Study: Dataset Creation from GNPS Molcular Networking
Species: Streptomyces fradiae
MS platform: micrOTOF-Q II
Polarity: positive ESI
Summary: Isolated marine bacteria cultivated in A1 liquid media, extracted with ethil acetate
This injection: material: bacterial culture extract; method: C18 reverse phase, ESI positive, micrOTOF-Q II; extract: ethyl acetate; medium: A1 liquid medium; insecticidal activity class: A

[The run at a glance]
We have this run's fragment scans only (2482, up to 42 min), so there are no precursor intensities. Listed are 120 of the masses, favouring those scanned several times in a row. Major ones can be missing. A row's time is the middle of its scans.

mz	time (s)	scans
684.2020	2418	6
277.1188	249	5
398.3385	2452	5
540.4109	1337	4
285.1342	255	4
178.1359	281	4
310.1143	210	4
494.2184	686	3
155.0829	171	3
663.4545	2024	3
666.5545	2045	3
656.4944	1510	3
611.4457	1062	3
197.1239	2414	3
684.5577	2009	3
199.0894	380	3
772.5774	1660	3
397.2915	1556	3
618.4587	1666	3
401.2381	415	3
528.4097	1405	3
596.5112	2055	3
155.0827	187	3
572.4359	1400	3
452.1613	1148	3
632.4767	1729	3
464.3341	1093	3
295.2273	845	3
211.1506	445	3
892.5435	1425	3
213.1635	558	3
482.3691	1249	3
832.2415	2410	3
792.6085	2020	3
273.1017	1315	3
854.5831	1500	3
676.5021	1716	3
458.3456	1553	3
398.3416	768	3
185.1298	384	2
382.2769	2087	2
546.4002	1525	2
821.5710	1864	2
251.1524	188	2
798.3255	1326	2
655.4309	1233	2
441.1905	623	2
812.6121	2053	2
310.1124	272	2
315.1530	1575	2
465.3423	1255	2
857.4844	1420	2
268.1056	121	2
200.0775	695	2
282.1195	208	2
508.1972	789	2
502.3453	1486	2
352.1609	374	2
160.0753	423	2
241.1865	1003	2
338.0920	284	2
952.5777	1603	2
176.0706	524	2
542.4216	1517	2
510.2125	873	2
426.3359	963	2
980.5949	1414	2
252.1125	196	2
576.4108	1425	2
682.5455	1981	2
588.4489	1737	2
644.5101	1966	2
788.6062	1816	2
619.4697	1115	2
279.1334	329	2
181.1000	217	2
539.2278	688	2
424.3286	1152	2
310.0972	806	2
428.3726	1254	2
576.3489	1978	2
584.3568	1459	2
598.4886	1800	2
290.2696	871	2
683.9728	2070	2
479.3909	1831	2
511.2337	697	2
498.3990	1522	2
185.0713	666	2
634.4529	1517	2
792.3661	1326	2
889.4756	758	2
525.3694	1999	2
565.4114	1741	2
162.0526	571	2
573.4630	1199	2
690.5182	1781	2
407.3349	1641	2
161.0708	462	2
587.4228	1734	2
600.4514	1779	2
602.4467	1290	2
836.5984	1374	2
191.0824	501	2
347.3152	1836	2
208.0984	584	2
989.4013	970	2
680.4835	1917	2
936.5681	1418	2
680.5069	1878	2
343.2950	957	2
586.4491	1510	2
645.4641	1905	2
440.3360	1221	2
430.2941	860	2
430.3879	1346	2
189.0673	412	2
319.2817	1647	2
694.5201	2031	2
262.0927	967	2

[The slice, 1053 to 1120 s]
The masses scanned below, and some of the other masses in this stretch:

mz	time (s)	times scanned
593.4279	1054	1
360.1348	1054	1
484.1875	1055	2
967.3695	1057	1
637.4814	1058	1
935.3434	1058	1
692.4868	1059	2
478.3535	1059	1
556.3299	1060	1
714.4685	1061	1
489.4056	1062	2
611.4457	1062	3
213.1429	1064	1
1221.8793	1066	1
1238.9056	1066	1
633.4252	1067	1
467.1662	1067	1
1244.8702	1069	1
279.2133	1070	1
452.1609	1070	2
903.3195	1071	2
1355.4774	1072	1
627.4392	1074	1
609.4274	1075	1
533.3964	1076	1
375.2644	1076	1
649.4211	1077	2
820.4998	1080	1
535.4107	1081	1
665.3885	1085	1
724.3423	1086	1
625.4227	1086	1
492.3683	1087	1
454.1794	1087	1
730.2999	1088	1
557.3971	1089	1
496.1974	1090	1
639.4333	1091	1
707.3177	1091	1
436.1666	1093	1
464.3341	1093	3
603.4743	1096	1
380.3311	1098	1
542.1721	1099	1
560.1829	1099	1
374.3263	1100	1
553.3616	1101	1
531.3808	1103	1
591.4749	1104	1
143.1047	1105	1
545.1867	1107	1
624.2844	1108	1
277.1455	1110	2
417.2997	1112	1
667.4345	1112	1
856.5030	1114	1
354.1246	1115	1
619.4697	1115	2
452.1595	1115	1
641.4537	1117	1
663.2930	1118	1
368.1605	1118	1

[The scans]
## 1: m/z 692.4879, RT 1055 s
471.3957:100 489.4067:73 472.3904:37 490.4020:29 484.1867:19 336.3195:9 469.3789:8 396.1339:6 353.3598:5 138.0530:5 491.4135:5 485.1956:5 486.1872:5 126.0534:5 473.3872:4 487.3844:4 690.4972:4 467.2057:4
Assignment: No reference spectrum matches. Ranked ion formulas (unconfirmed): C43H66NO6+ 0.17. Precursor loses C8H13NO5 to 489.4067.

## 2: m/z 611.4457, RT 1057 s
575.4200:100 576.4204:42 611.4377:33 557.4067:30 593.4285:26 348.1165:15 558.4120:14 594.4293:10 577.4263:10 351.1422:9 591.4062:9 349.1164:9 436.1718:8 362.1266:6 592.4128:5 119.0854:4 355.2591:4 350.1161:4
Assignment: Likely formula C37H58N2O5 ([M+H]+, ion C37H59N2O5+). Confidence 0.85.
Peak assignments:
- 611.4377: C37H59N2O5+ (precursor)
- 593.4285: C37H57N2O4+ (loss of H2O)
- 575.4200: C37H55N2O3+ (loss of 2 H2O)
- 557.4067: C37H53N2O2+ (loss of 3 H2O)
- 119.0854: C9H11+
Candidates for C37H58N2O5 [M+H]+, with the chance of each:
- CC(CCC(=O)NCCCCCNC(=O)Cc1ccccc1)C1CCC2C3C(O)CC4CC(O)CCC4(C)C3CC(O)C12C (in silico) 15%
- Cc1ccc(C(=O)NCCCCCNC(=O)CCC(C)C2CCC3C4C(O)CC5CC(O)CCC5(C)C4CC(O)C23C)cc1 (in silico) 5%
- not listed 80%

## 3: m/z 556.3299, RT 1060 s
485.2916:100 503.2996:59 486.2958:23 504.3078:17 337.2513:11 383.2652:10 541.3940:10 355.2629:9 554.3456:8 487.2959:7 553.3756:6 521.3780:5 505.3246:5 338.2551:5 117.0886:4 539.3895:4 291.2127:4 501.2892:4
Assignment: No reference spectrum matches. Ranked ion formulas (unconfirmed): C32H46NO7+ 0.13; C29H50NO7S+ 0.10.

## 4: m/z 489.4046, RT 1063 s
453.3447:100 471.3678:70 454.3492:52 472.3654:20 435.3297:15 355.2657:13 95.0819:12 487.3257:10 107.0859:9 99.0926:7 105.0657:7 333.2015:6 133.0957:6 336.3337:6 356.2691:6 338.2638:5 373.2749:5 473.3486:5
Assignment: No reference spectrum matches. No confident formula. Fragments with one fitting formula: 107.0859 C8H11+, 99.0926 C5H11N2+.

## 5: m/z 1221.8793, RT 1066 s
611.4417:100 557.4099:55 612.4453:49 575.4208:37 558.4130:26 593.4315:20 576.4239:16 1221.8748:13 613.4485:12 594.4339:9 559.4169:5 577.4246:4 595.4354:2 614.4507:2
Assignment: Appears at about the same time as scan 2, and the two masses fit one molecule, C37H58N2O5, as [M+H]+ there and [2M+H]+ here. The ion is then C74H117N4O10+.

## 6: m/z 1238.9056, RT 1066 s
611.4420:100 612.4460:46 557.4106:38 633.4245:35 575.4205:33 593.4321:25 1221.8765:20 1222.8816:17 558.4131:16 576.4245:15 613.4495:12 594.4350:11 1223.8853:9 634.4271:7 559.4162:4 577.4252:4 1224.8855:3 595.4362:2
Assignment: Elutes with scan 2, and the two masses fit one molecule, C37H58N2O5, as [M+H]+ there and [2M+NH4]+ here. That would make the ion C74H120N5O10+.

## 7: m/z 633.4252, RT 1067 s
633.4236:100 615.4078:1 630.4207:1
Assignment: Elutes with scan 2, and the two masses fit one molecule, C37H58N2O5, as [M+H]+ there and [M+Na]+ here. That would make the ion C37H58N2NaO5+.
Peak assignments:
- 633.4236: C37H58N2NaO5+ (precursor)
- 615.4078: C37H56N2NaO4+ (loss of H2O)

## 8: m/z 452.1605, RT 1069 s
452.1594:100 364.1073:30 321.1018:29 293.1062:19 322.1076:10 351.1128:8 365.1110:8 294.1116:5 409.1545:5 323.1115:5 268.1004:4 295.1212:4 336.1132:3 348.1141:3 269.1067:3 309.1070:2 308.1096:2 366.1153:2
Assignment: Likely formula C27H21N3O4 ([M+H]+, ion C27H22N3O4+). Confidence 0.81.
Peak assignments:
- 452.1594: C27H22N3O4+ (precursor)
- 409.1545: C26H21N2O3+ (loss of HNCO)
- 364.1073: C23H14N3O2+ (loss of C4H8O2)
- 351.1128: C23H15N2O2+ (loss of C4H7NO2)
- 348.1141: C23H14N3O+ (loss of C4H8O3)
- 336.1132: C22H14N3O+ (loss of C5H8O3)
- 321.1018: C22H13N2O+ (loss of C5H9NO3)
- 309.1070: C19H17O4+ (loss of C8H5N3)
- 295.1212: C21H15N2+ (loss of C6H7NO4)
- 293.1062: C21H13N2+ (loss of C6H9NO4)
- 269.1067: C19H13N2+ (loss of C8H9NO4)

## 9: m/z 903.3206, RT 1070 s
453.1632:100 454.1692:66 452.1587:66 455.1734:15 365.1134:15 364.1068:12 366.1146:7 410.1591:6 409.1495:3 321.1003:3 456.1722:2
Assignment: Appears at about the same time as scan 8, and the two masses fit one molecule, C27H21N3O4, as [M+H]+ there and [2M+H]+ here. So this ion is probably C54H43N6O8+.

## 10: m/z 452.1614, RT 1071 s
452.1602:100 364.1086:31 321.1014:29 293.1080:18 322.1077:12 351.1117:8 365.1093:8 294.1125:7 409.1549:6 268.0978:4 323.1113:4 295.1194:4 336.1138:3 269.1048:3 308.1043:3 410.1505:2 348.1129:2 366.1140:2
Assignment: Likely formula C27H21N3O4 ([M+H]+, ion C27H22N3O4+). Confidence 0.81. Class: Indoles and derivatives.
Peak assignments:
- 452.1602: C27H22N3O4+ (precursor)
- 410.1505: C25H20N3O3+ (loss of C2H2O)
- 409.1549: C26H21N2O3+ (loss of HNCO)
- 364.1086: C23H14N3O2+ (loss of C4H8O2)
- 351.1117: C23H15N2O2+ (loss of C4H7NO2)
- 348.1129: C23H14N3O+ (loss of C4H8O3)
- 336.1138: C22H14N3O+ (loss of C5H8O3)
- 321.1014: C22H13N2O+ (loss of C5H9NO3)
- 295.1194: C21H15N2+ (loss of C6H7NO4)
- 293.1080: C21H13N2+ (loss of C6H9NO4)
- 269.1048: C19H13N2+ (loss of C8H9NO4)

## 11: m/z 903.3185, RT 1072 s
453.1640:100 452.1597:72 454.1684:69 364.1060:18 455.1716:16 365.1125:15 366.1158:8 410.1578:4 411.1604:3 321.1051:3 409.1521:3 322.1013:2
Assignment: Elutes with scan 8, and the two masses fit one molecule, C27H21N3O4, as [M+H]+ there and [2M+H]+ here. So this ion is probably C54H43N6O8+.

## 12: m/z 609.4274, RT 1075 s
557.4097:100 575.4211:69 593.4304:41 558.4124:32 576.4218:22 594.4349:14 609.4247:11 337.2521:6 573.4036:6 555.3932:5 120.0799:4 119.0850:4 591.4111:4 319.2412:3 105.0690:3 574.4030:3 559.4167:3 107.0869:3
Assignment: Likely formula C37H56N2O5 ([M+H]+, ion C37H57N2O5+).

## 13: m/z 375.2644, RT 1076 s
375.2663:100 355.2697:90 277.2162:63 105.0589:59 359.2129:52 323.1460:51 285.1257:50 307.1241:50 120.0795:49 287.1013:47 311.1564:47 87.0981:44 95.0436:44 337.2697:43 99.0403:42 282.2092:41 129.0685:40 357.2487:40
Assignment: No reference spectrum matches. No confident formula. Precursor loses H2O to 357.2487.

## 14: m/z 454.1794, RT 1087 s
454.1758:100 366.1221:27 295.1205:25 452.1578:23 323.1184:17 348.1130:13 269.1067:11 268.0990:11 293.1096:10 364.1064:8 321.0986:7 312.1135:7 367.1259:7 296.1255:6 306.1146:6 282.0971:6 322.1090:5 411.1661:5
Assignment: Best ion formula, uncertain: C27H24N3O4+. Confidence 0.58.
Peak assignments:
- 454.1758: C27H24N3O4+ (precursor)
- 411.1661: C26H23N2O3+ (loss of HNCO)
- 366.1221: C23H16N3O2+ (loss of C4H8O2)
- 364.1064: C23H14N3O2+ (loss of C4H10O2)
- 348.1130: C23H14N3O+ (loss of C4H10O3)
- 323.1184: C22H15N2O+ (loss of C5H9NO3)
- 321.0986: C22H13N2O+ (loss of C5H11NO3)
- 312.1135: C20H14N3O+ (loss of C7H10O3)
- 295.1205: C21H15N2+ (loss of C6H9NO4)
- 269.1067: C19H13N2+ (loss of C8H11NO4)
Candidates for C27H23N3O4 [M+H]+, with the chance of each:
- COC1C(O)CC2OC1(C)n1c3ccccc3c3c4c(c5c6ccccc6n2c5c31)C(O)=NC4 38%
- COC1(CO)CC2OC1(C)n1c3ccccc3c3c4c(c5c6ccccc6n2c5c31)C(=O)NC4 5%
- not listed 57%

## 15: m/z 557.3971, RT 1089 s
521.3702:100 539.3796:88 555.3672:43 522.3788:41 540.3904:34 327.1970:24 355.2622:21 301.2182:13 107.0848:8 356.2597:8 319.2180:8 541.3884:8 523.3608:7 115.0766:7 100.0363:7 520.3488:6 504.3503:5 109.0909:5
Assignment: Best ion formula, uncertain: C33H53N2O5+. Confidence 0.56.
Peak assignments:
- 539.3796: C33H51N2O4+ (loss of H2O)
- 521.3702: C33H49N2O3+ (loss of 2 H2O)
- 504.3503: C33H46NO3+ (loss of 2 H2O + NH3)
- 356.2597: C23H34NO2+
- 355.2622: C24H35O2+
- 327.1970: C21H27O3+
- 319.2180: C15H31N2O5+
- 301.2182: C20H29O2+
- 115.0766: C6H11O2+
- 107.0848: C8H11+

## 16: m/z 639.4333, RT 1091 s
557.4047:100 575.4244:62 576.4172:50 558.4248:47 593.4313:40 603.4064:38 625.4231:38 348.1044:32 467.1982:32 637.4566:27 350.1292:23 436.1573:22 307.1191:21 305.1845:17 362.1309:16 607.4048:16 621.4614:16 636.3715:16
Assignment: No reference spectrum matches. Ranked ion formulas (unconfirmed): C38H59N2O6+ 0.10. Precursor loses CH4O to 607.4048, 2 H2O to 603.4064.

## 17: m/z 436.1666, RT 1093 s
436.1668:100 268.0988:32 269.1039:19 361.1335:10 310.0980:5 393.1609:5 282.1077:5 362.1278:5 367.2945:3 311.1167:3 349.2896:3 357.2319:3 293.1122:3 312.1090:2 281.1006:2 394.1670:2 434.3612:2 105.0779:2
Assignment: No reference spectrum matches. No confident formula. Precursor loses HNCO to 393.1609, C2H5NO2 to 361.1335.

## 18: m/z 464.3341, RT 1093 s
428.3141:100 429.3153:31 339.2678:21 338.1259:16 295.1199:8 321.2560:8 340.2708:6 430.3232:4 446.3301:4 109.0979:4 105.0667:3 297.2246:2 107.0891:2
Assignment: Likely CC(CCC(=O)NCCC(=O)O)C1CCC2C3CCC4CC(O)CCC4(C)C3CC(O)C12C or a close isomer (C27H45NO5, [M+H]+). Confidence 0.73. Class: Steroids and steroid derivatives.
Peak assignments:
- 428.3141: C27H42NO3+ (loss of 2 H2O)
- 339.2678: C24H35O+
- 321.2560: C24H33+

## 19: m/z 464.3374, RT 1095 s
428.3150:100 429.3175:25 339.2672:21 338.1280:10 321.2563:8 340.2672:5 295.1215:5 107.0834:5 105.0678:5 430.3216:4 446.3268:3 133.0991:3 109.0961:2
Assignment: Likely CC(CCC(=O)NCCC(=O)O)C1CCC2C3CCC4CC(O)CCC4(C)C3CC(O)C12C or a close isomer (C27H45NO5, [M+H]+). Confidence 0.73. Class: Steroids and steroid derivatives.
Peak assignments:
- 428.3150: C27H42NO3+ (loss of 2 H2O)
- 339.2672: C24H35O+
- 321.2563: C24H33+
- 107.0834: C8H11+
- 105.0678: C8H9+

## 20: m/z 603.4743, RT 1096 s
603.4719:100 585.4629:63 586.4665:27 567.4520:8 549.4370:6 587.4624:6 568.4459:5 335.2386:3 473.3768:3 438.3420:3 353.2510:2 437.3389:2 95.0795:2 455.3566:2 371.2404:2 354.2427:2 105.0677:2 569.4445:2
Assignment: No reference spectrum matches. No confident formula. Precursor loses H2O to 585.4629, 2 H2O to 567.4520.

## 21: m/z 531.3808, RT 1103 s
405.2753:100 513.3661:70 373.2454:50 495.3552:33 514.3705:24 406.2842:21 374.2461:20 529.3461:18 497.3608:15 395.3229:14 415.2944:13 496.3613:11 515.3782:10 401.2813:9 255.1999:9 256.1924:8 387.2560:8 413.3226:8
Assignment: Best ion formula, uncertain: C31H51N2O5+. Confidence 0.53.
Peak assignments:
- 513.3661: C31H49N2O4+ (loss of H2O)
- 495.3552: C31H47N2O3+ (loss of 2 H2O)
- 413.3226: C24H45O5+ (loss of C7H6N2)
- 395.3229: C23H43N2O3+ (loss of C8H8O2)
- 373.2454: C22H33N2O3+ (loss of C9H18O2)

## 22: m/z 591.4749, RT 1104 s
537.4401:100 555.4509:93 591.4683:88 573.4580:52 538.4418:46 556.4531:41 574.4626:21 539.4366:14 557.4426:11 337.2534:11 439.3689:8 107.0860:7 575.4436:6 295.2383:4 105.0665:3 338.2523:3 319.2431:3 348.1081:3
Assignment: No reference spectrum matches. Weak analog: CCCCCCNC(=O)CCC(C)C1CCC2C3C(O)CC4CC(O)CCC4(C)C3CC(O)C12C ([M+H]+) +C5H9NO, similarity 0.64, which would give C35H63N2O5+. Ranked ion formulas (unconfirmed): C35H63N2O5+ 0.28. Precursor loses H2O to 573.4580, 2 H2O to 555.4509, 3 H2O to 537.4401. Fragments with one fitting formula: 107.0860 C8H11+.

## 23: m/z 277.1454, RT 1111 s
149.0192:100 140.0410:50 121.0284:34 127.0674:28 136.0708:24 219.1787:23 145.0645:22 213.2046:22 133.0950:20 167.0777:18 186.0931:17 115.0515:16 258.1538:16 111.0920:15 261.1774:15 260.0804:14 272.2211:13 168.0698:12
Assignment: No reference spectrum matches. No confident formula. Fragments with one fitting formula: 133.0950 C5H13N2O2+, 111.0920 C6H11N2+.

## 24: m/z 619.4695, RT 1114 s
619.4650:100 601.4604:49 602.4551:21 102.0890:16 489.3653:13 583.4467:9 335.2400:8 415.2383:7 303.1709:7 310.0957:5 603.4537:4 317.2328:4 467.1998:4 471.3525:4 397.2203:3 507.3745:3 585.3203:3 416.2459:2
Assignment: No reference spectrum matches. No confident formula. Precursor loses H2O to 601.4604, 2 H2O to 583.4467.

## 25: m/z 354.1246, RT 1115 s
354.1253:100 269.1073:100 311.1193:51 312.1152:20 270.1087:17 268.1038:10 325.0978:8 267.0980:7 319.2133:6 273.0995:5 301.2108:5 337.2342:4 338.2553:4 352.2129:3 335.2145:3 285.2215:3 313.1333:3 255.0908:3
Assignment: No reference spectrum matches. No confident formula. Precursor loses C2H2O to 312.1152, HNCO to 311.1193.

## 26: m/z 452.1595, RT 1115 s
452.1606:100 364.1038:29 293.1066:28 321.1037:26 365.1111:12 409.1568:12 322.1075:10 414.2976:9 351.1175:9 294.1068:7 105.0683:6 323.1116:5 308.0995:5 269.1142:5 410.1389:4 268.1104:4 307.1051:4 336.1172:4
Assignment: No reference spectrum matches. No confident formula. Precursor loses C5H7NO3 to 323.1116.

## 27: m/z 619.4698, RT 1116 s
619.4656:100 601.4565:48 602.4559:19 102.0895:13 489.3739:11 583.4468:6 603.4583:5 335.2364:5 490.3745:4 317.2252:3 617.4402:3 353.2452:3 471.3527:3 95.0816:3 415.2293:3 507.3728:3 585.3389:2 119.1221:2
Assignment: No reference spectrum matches. Ranked ion formulas (unconfirmed): C36H63N2O6+ 0.85. Top candidate: [M+H]+ of C36H62N2O6. If C36H63N2O6+: assigned product ions: 601.4565 C36H61N2O5+, 583.4468 C36H59N2O4+, 507.3728 C29H51N2O5+, 489.3739 C34H49O2+, 471.3527 C29H47N2O3+, 353.2452 C19H33N2O4+, 335.2364 C24H31O+, 317.2252 C24H29+, 102.0895 C5H12NO+. Precursor loses H2O to 601.4565, 2 H2O to 583.4468.

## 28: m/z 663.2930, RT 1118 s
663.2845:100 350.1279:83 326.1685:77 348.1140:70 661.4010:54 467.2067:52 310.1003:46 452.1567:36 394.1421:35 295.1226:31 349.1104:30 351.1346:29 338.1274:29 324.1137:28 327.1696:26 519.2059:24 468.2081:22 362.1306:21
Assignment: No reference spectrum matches. No confident formula.

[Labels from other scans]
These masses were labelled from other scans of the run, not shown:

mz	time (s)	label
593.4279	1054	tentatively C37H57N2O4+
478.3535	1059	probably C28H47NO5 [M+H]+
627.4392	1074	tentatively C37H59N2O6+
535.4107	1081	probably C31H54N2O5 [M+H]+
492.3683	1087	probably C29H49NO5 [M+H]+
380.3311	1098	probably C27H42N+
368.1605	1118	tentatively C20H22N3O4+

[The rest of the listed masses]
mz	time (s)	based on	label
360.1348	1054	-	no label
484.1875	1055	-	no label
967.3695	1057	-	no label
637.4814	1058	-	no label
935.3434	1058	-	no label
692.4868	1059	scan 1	no label
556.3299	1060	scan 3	no label
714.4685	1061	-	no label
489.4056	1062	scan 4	no label
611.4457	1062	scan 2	probably C37H58N2O5 [M+H]+
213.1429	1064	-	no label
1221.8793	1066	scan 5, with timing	probably [2M+H]+ of the molecule that gives 611.4457 (C37H58N2O5)
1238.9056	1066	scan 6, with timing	probably [2M+NH4]+ of the molecule that gives 611.4457 (C37H58N2O5)
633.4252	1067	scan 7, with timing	probably [M+Na]+ of the molecule that gives 611.4457 (C37H58N2O5)
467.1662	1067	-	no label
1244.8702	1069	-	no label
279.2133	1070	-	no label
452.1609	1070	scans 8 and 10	probably C27H21N3O4 [M+H]+
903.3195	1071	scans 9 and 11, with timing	probably [2M+H]+ of the molecule that gives 452.1609 (C27H21N3O4)
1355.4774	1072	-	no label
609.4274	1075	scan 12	probably C37H56N2O5 [M+H]+
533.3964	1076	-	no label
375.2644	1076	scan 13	no label
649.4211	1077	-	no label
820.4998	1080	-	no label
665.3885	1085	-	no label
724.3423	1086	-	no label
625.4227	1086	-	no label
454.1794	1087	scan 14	tentatively C27H24N3O4+
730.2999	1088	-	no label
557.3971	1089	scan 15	tentatively C33H53N2O5+
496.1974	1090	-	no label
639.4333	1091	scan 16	no label
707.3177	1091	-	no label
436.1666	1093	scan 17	no label
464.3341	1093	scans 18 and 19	likely CC(CCC(=O)NCCC(=O)O)C1CCC2C3CCC4CC(O)CCC4(C)C3CC(O)C12C or an isomer, C27H45NO5 [M+H]+
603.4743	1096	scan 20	no label
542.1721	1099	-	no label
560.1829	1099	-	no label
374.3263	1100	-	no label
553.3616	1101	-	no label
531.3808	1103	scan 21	tentatively C31H51N2O5+
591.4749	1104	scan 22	no label
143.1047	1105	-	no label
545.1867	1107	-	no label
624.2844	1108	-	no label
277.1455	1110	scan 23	no label
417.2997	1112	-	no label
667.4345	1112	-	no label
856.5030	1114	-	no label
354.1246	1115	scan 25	no label
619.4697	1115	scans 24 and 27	no label
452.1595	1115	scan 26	no label
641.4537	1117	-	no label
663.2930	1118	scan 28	no label

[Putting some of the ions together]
- At 1062 s, 4 masses probably come from one molecule, C37H58N2O5: 611.4457 [M+H]+, 633.4252 [M+Na]+, 1221.8793 [2M+H]+ and 1238.9056 [2M+NH4]+.
- At 1070 s, 2 masses probably come from one molecule, C27H21N3O4: 452.1609 [M+H]+ and 903.3195 [2M+H]+.